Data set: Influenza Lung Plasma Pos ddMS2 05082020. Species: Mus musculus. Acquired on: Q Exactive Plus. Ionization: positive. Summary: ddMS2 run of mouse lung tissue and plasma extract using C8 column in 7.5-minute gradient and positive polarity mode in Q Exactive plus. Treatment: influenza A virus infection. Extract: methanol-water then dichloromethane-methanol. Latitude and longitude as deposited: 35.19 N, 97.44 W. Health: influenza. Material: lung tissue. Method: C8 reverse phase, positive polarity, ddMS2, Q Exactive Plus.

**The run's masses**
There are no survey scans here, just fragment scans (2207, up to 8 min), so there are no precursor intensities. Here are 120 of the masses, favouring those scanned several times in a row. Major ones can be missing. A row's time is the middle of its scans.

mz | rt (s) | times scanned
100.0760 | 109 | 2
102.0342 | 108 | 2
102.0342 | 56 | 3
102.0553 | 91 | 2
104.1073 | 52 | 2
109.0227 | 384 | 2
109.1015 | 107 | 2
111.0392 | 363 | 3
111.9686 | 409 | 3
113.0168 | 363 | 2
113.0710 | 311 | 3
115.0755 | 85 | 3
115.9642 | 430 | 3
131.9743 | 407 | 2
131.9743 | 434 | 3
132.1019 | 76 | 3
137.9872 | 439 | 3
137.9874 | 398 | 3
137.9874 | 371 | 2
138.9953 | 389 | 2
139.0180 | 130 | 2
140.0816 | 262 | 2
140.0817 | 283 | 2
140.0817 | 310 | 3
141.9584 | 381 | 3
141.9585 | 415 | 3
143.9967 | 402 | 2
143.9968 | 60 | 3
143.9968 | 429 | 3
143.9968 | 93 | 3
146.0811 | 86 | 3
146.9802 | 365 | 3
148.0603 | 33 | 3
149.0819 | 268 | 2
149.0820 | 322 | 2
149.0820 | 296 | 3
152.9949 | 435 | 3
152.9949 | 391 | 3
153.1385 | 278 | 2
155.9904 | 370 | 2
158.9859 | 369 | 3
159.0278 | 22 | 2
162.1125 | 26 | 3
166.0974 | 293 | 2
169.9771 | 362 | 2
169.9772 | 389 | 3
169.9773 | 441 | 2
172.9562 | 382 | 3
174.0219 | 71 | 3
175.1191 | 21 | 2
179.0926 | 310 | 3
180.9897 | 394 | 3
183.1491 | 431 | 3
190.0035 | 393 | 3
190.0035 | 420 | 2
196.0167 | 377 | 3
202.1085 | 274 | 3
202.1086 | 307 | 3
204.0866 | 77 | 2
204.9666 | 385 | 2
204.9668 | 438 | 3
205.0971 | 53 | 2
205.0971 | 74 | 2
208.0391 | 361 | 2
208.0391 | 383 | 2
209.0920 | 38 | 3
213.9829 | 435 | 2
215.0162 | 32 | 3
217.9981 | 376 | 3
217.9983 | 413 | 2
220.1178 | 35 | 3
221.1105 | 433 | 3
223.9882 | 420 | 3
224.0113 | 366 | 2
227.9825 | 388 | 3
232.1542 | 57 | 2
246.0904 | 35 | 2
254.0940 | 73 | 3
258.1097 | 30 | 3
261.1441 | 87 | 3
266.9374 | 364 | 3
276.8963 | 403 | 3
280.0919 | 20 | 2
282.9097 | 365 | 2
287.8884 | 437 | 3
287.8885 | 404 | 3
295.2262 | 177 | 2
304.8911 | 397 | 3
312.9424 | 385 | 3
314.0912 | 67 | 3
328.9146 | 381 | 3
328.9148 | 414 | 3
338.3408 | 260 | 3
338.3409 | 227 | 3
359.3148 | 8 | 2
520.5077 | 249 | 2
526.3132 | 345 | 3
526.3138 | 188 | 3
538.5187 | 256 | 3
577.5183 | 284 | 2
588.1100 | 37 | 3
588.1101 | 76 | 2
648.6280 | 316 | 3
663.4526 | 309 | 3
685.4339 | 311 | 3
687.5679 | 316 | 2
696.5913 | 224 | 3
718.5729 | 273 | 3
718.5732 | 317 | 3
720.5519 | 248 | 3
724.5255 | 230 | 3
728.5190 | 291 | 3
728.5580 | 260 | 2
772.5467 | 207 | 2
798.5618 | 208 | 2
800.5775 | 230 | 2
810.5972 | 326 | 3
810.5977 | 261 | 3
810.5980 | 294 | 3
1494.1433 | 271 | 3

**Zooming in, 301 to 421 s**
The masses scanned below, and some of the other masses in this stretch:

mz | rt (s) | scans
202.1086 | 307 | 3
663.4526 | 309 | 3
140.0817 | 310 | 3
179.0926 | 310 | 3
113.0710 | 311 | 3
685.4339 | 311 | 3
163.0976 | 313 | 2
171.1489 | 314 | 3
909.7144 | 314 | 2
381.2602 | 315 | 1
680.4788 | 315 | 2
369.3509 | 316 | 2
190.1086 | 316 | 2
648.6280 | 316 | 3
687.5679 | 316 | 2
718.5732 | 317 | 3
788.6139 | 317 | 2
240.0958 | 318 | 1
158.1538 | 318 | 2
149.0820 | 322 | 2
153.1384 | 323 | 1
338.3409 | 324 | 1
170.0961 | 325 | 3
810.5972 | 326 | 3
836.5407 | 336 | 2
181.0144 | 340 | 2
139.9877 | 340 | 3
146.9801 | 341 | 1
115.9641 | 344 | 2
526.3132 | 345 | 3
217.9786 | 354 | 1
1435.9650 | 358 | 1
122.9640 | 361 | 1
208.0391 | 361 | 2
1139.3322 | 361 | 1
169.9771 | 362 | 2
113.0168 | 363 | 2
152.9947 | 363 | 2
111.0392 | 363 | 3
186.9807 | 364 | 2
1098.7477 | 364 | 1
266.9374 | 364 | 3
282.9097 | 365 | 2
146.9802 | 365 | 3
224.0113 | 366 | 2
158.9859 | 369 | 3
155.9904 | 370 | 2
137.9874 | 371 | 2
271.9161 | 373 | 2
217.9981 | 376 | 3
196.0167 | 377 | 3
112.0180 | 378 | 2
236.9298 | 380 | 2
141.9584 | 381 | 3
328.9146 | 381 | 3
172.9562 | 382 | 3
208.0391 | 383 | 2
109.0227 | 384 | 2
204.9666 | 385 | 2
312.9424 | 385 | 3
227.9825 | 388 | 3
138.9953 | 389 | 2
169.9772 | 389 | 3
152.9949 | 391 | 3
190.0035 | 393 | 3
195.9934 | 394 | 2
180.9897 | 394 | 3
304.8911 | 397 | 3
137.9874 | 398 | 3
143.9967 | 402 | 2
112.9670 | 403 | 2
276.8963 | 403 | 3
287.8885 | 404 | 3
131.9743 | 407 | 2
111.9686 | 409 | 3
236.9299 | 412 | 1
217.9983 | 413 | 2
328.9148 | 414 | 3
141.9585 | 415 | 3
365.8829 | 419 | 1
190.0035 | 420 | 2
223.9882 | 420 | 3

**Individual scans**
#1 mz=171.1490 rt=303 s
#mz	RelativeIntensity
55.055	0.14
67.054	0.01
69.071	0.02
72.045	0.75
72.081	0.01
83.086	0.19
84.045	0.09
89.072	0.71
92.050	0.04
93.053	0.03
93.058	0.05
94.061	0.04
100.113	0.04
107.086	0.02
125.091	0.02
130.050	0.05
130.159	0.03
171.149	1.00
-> Ion C9H19N2O+, likely [M+H]+ of C9H18N2O; structure open. (p = 0.88).
Fragment ions:
  55.055 C4H7+
  72.045 C3H6NO+
  83.086 C6H11+
  84.045 C4H6NO+
  89.072 C3H9N2O+
  92.050 C6H6N+
  100.113 C6H14N+
  171.149 C9H19N2O+ precursor
Possible structures for C9H18N2O [M+H]+ (probability):
  3-Cyclohexyl-1,1-dimethylurea, CN(C)C(=O)NC1CCCCC1: 0.27
  none of these: 0.73

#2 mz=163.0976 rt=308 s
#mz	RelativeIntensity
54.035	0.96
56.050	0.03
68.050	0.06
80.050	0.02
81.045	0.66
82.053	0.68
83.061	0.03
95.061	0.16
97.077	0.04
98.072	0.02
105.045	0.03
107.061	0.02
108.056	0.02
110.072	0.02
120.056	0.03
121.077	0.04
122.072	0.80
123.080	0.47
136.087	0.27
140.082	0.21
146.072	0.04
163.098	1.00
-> The ion is C8H11N4+. (p = 1.00).
Fragment ions:
  54.035 C3H4N+
  68.050 C4H6N+
  81.045 C4H5N2+
  95.061 C5H7N2+
  97.077 C5H9N2+
  121.077 C7H9N2+
  122.072 C6H8N3+
  123.080 C6H9N3+•
  136.087 C7H10N3+
  146.072 C8H8N3+
  163.098 C8H11N4+ precursor

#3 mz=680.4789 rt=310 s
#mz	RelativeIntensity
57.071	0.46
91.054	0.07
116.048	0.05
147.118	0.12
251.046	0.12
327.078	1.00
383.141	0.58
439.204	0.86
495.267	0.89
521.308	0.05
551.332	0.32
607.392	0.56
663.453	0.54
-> Best ion formula, uncertain: C42H67NO4P+. (p = 0.85). Likely class: Organic phosphoric acids and derivatives.
Fragment ions:
  57.071 C4H9+
  91.054 C7H7+
  147.118 C11H15+
  383.141 C22H24O4P+
  439.204 C26H32O4P+
  495.267 C30H40O4P+
  551.332 C34H48O4P+
  607.392 C38H56O4P+

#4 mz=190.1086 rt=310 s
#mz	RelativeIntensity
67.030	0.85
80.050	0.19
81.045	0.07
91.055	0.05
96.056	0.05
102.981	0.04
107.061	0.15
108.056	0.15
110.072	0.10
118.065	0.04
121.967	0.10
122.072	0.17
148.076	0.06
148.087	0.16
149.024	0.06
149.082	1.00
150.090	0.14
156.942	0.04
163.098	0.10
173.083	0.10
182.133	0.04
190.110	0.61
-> The ion is C9H12N5+. (p = 0.99).
Fragment ions:
  67.030 C3H3N2+
  80.050 C5H6N+
  81.045 C4H5N2+
  96.056 C4H6N3+
  107.061 C6H7N2+
  108.056 C5H6N3+
  110.072 C5H8N3+
  122.072 C6H8N3+
  148.087 C8H10N3+
  149.082 C7H9N4+
  150.090 C7H10N4+•
  163.098 C8H11N4+
  173.083 C9H9N4+
  190.110 C9H12N5+ precursor

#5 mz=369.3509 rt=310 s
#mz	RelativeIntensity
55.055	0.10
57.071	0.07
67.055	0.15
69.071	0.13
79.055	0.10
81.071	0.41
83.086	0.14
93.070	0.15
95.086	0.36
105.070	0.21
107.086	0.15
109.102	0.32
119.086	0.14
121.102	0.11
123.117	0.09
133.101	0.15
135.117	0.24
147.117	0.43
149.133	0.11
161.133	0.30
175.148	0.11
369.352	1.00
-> The ion is C27H45+. (p = 1.00). Likely class: Steroids and steroid derivatives.
Fragment ions:
  55.055 C4H7+
  57.071 C4H9+
  67.055 C5H7+
  69.071 C5H9+
  79.055 C6H7+
  81.071 C6H9+
  83.086 C6H11+
  93.070 C7H9+
  95.086 C7H11+
  105.070 C8H9+
  107.086 C8H11+
  109.102 C8H13+
  119.086 C9H11+
  121.102 C9H13+
  123.117 C9H15+
  133.101 C10H13+
  135.117 C10H15+
  147.117 C11H15+
  149.133 C11H17+
  161.133 C12H17+
  175.148 C13H19+
  369.352 C27H45+ precursor

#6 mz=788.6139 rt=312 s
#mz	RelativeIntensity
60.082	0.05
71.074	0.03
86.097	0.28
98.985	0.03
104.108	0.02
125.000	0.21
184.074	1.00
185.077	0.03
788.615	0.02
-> Fragments are those of a phosphatidylcholine. Mass fits PC 36:1, C44H86NO8P, as [M+H]+.
Fragment ions:
  60.082 C3H10N+
  86.097 C5H12N+
  125.000 C2H6O4P+
  184.074 C5H15NO4P+
  788.615 C44H87NO8P+ precursor

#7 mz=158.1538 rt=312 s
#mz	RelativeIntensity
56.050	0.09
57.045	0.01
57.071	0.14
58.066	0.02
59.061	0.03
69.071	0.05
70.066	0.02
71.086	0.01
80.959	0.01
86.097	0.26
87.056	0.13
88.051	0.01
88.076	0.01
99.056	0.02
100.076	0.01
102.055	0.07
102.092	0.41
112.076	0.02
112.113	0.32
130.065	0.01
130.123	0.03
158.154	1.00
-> Ion C9H20NO+, likely [M+H]+ of C9H19NO; structure open. (p = 0.92).
Fragment ions:
  56.050 C3H6N+
  57.071 C4H9+
  58.066 C3H8N+
  69.071 C5H9+
  70.066 C4H8N+
  86.097 C5H12N+
  102.092 C5H12NO+
  112.113 C7H14N+
  130.123 C7H16NO+
  158.154 C9H20NO+ precursor

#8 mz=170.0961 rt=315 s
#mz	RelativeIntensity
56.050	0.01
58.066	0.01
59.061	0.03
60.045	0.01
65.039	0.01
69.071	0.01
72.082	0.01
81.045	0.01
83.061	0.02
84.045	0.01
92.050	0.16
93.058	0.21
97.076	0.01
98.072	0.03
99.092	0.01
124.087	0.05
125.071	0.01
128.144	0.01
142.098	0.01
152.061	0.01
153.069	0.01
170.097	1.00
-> The ion is C12H12N+. (p = 1.00).
Fragment ions:
  56.050 C3H6N+
  65.039 C5H5+
  92.050 C6H6N+
  93.058 C6H7N+•
  170.097 C12H12N+ precursor

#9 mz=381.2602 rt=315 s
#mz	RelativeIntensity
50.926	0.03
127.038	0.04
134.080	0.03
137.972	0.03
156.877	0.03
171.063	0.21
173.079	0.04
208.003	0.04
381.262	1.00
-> Best ion formula, uncertain: C20H38NaO5+. A better scan would help confirm this. (p = 0.70).
Fragment ions:
  127.038 C4H8NaO3+
  171.063 C6H12NaO4+
  173.079 C6H14NaO4+
  381.262 C20H38NaO5+ precursor

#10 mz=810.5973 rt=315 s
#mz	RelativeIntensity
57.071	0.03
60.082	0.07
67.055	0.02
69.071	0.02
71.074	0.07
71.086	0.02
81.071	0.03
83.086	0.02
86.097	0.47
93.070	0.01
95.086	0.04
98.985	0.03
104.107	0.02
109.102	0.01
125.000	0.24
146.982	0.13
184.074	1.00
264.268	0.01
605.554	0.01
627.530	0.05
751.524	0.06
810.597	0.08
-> Ion C46H85NO8P+, likely [M+H]+ of C46H84NO8P; structure open. (p = 0.93). Likely class: Glycerophospholipids.
Fragment ions:
  60.082 C3H10N+
  86.097 C5H12N+
  125.000 C2H6O4P+
  184.074 C5H15NO4P+
  810.597 C46H85NO8P+ precursor

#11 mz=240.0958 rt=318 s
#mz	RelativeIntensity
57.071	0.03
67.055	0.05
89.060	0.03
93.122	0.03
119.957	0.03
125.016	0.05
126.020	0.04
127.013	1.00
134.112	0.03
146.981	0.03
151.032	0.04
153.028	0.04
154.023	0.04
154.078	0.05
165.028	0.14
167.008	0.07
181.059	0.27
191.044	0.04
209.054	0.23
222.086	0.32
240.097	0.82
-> Best ion formula, uncertain: C13H17ClNO+. What was isolated is the M+2 isotope of that ion.

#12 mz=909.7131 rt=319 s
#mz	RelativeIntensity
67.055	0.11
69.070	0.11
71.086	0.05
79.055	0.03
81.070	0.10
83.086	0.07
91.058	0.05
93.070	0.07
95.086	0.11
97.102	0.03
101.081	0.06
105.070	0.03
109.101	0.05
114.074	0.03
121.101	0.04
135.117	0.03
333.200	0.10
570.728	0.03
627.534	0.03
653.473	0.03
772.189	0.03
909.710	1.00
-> Low-mass fragments fit 109.101 C8H13+, 105.070 C8H9+, 97.102 C7H13+, 95.086 C7H11+, 93.070 C7H9+, 83.086 C6H11+, 81.070 C6H9+, 79.055 C6H7+, 71.086 C5H11+, 69.070 C5H9+, 67.055 C5H7+.

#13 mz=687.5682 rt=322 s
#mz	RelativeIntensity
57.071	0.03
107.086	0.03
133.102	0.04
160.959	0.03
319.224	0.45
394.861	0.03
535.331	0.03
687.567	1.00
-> Low-mass fragments fit 133.102 C10H13+, 107.086 C8H11+, 57.071 C4H9+. Tentative formulas, best first: C42H75N2O5+, score 0.10.

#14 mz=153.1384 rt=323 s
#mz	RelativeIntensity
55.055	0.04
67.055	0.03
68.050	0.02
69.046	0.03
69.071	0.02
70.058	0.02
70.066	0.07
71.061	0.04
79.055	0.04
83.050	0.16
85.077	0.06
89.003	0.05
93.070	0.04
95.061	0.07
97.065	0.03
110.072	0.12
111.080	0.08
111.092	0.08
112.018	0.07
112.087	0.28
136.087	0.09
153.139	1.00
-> Best ion formula, uncertain: C9H17N2+.

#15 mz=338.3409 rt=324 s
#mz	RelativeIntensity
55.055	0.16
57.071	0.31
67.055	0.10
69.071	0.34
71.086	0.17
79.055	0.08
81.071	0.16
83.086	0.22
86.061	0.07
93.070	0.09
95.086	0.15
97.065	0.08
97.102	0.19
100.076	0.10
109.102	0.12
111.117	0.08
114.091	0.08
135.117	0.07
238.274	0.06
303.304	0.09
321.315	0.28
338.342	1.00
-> Ion C22H44NO+, likely [M+H]+ of C22H43NO; structure open. A better scan would help confirm this. (p = 0.88).
Fragment ions:
  55.055 C4H7+
  57.071 C4H9+
  67.055 C5H7+
  69.071 C5H9+
  71.086 C5H11+
  79.055 C6H7+
  81.071 C6H9+
  83.086 C6H11+
  86.061 C4H8NO+
  93.070 C7H9+
  95.086 C7H11+
  97.065 C6H9O+
  97.102 C7H13+
  100.076 C5H10NO+
  109.102 C8H13+
  111.117 C8H15+
  114.091 C6H12NO+
  135.117 C10H15+
  338.342 C22H44NO+ precursor

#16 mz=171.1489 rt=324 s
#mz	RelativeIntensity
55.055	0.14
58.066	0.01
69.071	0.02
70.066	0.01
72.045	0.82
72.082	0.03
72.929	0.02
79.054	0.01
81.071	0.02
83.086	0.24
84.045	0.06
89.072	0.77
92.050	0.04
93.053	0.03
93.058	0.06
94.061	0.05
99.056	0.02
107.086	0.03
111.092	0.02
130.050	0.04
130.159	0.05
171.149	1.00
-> Ion C9H19N2O+, likely [M+H]+ of C9H18N2O; structure open. (p = 0.89).
Fragment ions:
  55.055 C4H7+
  72.045 C3H6NO+
  83.086 C6H11+
  84.045 C4H6NO+
  89.072 C3H9N2O+
  92.050 C6H6N+
  171.149 C9H19N2O+ precursor
Possible structures for C9H18N2O [M+H]+ (probability):
  3-Cyclohexyl-1,1-dimethylurea, CN(C)C(=O)NC1CCCCC1: 0.28
  none of these: 0.72

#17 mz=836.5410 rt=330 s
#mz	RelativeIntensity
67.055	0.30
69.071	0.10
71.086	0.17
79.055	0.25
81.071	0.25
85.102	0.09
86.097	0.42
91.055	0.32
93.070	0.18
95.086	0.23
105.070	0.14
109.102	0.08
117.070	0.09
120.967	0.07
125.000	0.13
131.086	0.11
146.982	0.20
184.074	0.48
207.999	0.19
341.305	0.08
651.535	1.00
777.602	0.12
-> The ion is C46H79NO10P+. (p = 0.98). Likely class: Glycerophospholipids.
Fragment ions:
  67.055 C5H7+
  69.071 C5H9+
  71.086 C5H11+
  79.055 C6H7+
  81.071 C6H9+
  85.102 C6H13+
  86.097 C5H12N+
  91.055 C7H7+
  93.070 C7H9+
  95.086 C7H11+
  105.070 C8H9+
  109.102 C8H13+
  117.070 C9H9+
  125.000 C2H6O4P+
  131.086 C10H11+
  184.074 C5H15NO4P+

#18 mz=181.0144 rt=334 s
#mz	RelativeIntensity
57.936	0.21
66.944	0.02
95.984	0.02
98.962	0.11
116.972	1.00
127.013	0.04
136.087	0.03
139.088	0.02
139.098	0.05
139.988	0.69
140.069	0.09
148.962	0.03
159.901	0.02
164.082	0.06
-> Reads as inorganic or metal-containing ion. (p = 0.80)

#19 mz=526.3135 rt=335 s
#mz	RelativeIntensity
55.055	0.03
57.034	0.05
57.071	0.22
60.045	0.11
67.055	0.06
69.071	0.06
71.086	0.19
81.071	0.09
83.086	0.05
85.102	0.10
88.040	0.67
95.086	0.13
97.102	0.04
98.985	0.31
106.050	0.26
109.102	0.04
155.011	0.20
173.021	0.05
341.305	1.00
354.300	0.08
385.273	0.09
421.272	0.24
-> The ion is C24H49NO9P+. (p = 1.00).
Fragment ions:
  57.034 C3H5O+
  57.071 C4H9+
  60.045 C2H6NO+
  67.055 C5H7+
  69.071 C5H9+
  71.086 C5H11+
  81.071 C6H9+
  83.086 C6H11+
  85.102 C6H13+
  88.040 C3H6NO2+
  95.086 C7H11+
  97.102 C7H13+
  98.985 H4O4P+
  106.050 C3H8NO3+
  155.011 C3H8O5P+
  173.021 C3H10O6P+
  385.273 C18H42O6P+
  421.272 C21H42O6P+

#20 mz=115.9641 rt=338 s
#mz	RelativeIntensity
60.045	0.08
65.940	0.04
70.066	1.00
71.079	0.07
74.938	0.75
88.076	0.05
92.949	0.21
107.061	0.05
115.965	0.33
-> Unknown.

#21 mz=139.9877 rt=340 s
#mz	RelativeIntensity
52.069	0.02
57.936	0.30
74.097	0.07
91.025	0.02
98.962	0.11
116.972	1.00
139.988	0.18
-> Reads as inorganic or metal-containing ion. A better scan would help confirm this. (p = 0.78)

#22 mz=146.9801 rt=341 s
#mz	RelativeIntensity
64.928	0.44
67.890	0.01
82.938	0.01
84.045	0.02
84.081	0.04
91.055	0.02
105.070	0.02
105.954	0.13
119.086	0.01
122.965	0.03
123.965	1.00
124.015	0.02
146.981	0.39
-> Reads as inorganic or metal-containing ion. (p = 0.80)

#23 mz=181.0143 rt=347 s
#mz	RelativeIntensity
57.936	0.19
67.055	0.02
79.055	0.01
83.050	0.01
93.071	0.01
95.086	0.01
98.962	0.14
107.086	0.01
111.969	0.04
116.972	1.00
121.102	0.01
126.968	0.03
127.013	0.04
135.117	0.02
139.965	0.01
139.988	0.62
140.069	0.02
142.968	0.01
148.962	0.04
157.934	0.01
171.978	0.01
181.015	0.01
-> Reads as inorganic or metal-containing ion. (p = 0.80)

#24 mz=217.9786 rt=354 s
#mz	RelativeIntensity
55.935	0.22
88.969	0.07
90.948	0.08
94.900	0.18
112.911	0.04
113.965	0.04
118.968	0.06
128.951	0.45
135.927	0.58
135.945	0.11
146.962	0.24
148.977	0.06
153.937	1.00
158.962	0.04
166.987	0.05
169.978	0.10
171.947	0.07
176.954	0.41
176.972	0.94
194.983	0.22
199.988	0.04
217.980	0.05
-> Reads as inorganic or metal-containing ion. (p = 0.80)

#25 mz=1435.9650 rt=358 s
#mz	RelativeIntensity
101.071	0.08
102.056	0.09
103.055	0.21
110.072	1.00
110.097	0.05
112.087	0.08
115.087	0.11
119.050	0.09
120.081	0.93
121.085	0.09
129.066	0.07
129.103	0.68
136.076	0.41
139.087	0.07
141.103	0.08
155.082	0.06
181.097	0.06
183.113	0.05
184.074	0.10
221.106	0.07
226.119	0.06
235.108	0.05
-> Low-mass fragments fit 141.103 C7H13N2O+, 139.087 C7H11N2O+, 136.076 C8H10NO+, 129.103 C6H13N2O+, 129.066 C5H9N2O2+, 120.081 C8H10N+, 115.087 C5H11N2O+, 112.087 C5H10N3+, 110.097 C7H12N+, 110.072 C5H8N3+, 103.055 C8H7+, 102.056 C4H8NO2+, 101.071 C4H9N2O+. Often a marker: 136.076 (tyrosine immonium), 120.081 (phenylalanine immonium), 110.072 (histidine immonium); isomers are possible.

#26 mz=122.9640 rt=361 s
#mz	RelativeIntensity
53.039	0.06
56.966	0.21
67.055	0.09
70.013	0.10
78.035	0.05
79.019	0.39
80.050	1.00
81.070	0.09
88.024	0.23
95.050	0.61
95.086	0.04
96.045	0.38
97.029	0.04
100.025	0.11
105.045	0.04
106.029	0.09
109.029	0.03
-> Unknown.

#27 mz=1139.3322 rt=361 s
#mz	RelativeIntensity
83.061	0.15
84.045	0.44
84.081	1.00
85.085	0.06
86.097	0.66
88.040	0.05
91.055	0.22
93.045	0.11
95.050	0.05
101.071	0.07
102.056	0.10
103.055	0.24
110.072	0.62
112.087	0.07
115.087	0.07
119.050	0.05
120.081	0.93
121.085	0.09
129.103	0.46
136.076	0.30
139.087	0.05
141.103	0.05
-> Low-mass fragments fit 141.103 C7H13N2O+, 136.076 C8H10NO+, 129.103 C6H13N2O+, 120.081 C8H10N+, 115.087 C5H11N2O+, 112.087 C5H10N3+, 110.072 C5H8N3+, 103.055 C8H7+, 102.056 C4H8NO2+, 101.071 C4H9N2O+, 93.045 C5H5N2+, 91.055 C7H7+, 86.097 C5H12N+, 84.081 C5H10N+, 84.045 C4H6NO+, 83.061 C4H7N2+. Often a marker: 136.076 (tyrosine immonium), 120.081 (phenylalanine immonium), 110.072 (histidine immonium); isomers are possible.

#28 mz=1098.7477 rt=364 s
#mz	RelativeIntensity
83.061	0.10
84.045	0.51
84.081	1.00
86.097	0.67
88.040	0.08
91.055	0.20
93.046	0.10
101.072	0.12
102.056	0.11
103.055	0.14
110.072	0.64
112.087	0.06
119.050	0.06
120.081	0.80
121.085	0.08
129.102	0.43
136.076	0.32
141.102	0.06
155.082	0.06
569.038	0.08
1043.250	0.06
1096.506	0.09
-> Low-mass fragments fit 155.082 C7H11N2O2+, 120.081 C8H10N+, 112.087 C5H10N3+, 110.072 C5H8N3+, 103.055 C8H7+, 102.056 C4H8NO2+, 101.072 C4H9N2O+, 93.046 C5H5N2+, 91.055 C7H7+, 88.040 C3H6NO2+, 86.097 C5H12N+, 84.081 C5H10N+, 84.045 C4H6NO+, 83.061 C4H7N2+. Often a marker: 120.081 (phenylalanine immonium), 110.072 (histidine immonium), 91.055 (benzyl or tropylium); isomers are possible.

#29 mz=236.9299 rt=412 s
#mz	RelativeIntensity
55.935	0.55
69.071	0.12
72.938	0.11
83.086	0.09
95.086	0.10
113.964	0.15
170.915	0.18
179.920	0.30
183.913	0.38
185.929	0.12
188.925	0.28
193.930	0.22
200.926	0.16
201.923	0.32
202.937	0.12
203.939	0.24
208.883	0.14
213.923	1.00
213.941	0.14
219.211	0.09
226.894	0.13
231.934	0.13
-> Reads as inorganic or metal-containing ion. (p = 0.80)

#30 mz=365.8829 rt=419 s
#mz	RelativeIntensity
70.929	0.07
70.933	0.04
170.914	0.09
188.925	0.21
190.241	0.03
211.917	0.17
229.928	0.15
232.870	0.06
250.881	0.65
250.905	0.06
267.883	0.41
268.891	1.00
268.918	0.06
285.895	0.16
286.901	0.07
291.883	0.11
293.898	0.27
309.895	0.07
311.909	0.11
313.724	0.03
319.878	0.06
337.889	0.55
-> Reads as inorganic or metal-containing ion. (p = 0.80)

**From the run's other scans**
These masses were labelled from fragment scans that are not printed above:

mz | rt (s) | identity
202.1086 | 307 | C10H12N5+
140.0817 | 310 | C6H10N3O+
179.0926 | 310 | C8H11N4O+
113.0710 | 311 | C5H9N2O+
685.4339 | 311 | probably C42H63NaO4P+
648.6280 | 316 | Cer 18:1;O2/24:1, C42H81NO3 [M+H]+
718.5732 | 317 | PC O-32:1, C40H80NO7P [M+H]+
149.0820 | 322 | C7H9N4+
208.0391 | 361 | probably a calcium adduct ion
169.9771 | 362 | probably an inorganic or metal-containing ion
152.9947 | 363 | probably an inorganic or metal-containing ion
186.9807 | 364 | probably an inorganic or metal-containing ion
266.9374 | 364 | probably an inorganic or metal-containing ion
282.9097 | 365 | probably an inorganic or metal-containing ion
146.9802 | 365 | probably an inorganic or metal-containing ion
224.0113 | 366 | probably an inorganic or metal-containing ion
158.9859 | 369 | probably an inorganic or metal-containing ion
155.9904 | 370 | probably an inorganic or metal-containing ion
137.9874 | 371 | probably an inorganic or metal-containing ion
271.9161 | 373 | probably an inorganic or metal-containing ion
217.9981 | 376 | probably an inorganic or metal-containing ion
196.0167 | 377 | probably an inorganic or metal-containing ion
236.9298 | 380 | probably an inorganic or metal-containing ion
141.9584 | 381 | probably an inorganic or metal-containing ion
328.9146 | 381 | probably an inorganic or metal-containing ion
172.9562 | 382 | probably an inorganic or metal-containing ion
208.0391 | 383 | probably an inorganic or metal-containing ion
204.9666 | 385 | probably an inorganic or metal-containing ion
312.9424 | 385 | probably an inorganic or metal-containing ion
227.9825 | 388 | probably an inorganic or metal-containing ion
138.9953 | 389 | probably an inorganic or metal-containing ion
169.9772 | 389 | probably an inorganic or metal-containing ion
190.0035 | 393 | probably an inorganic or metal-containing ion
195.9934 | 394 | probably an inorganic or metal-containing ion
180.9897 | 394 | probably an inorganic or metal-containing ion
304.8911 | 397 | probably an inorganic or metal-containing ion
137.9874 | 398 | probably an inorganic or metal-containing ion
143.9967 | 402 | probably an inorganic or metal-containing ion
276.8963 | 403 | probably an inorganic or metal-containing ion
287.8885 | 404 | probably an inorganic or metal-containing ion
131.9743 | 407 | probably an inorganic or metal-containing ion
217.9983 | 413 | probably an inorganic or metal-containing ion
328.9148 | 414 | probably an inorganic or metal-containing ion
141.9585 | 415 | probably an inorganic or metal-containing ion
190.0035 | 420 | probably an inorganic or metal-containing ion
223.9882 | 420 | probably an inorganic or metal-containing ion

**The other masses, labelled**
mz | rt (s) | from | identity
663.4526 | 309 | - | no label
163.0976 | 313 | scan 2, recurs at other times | C8H11N4+ (perhaps background, or a peak's tail)
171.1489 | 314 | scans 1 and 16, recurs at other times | probably C9H18N2O [M+H]+ (perhaps background, or a peak's tail)
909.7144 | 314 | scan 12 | no label
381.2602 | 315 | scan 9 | tentatively C20H38NaO5+
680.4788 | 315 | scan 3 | tentatively C42H67NO4P+
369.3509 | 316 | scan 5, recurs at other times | C27H45+ (perhaps background, or a peak's tail)
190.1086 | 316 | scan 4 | C9H12N5+
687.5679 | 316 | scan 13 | no label
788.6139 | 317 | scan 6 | PC 36:1, C44H86NO8P [M+H]+
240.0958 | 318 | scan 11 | perhaps an isotope peak of C13H17ClNO+
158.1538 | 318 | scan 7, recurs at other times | probably C9H19NO [M+H]+ (perhaps background, or a peak's tail)
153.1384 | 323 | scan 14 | tentatively C9H17N2+
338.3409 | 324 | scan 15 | probably C22H43NO [M+H]+
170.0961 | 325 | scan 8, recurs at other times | C12H12N+ (perhaps background, or a peak's tail)
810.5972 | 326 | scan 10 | probably C46H84NO8P [M+H]+
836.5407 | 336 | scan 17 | C46H79NO10P+
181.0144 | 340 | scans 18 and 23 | probably an inorganic or metal-containing ion
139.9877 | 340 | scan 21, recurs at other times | probably an inorganic or metal-containing ion (perhaps background, or a peak's tail)
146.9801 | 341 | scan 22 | probably an inorganic or metal-containing ion
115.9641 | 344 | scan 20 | no label
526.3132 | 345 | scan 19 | C24H49NO9P+
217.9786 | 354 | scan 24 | probably an inorganic or metal-containing ion
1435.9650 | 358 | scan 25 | no label
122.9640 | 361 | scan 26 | no label
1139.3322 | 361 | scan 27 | no label
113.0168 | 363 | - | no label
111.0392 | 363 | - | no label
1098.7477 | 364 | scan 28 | no label
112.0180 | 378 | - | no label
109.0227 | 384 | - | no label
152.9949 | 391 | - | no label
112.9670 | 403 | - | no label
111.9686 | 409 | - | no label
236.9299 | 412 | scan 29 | probably an inorganic or metal-containing ion
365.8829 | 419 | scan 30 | probably an inorganic or metal-containing ion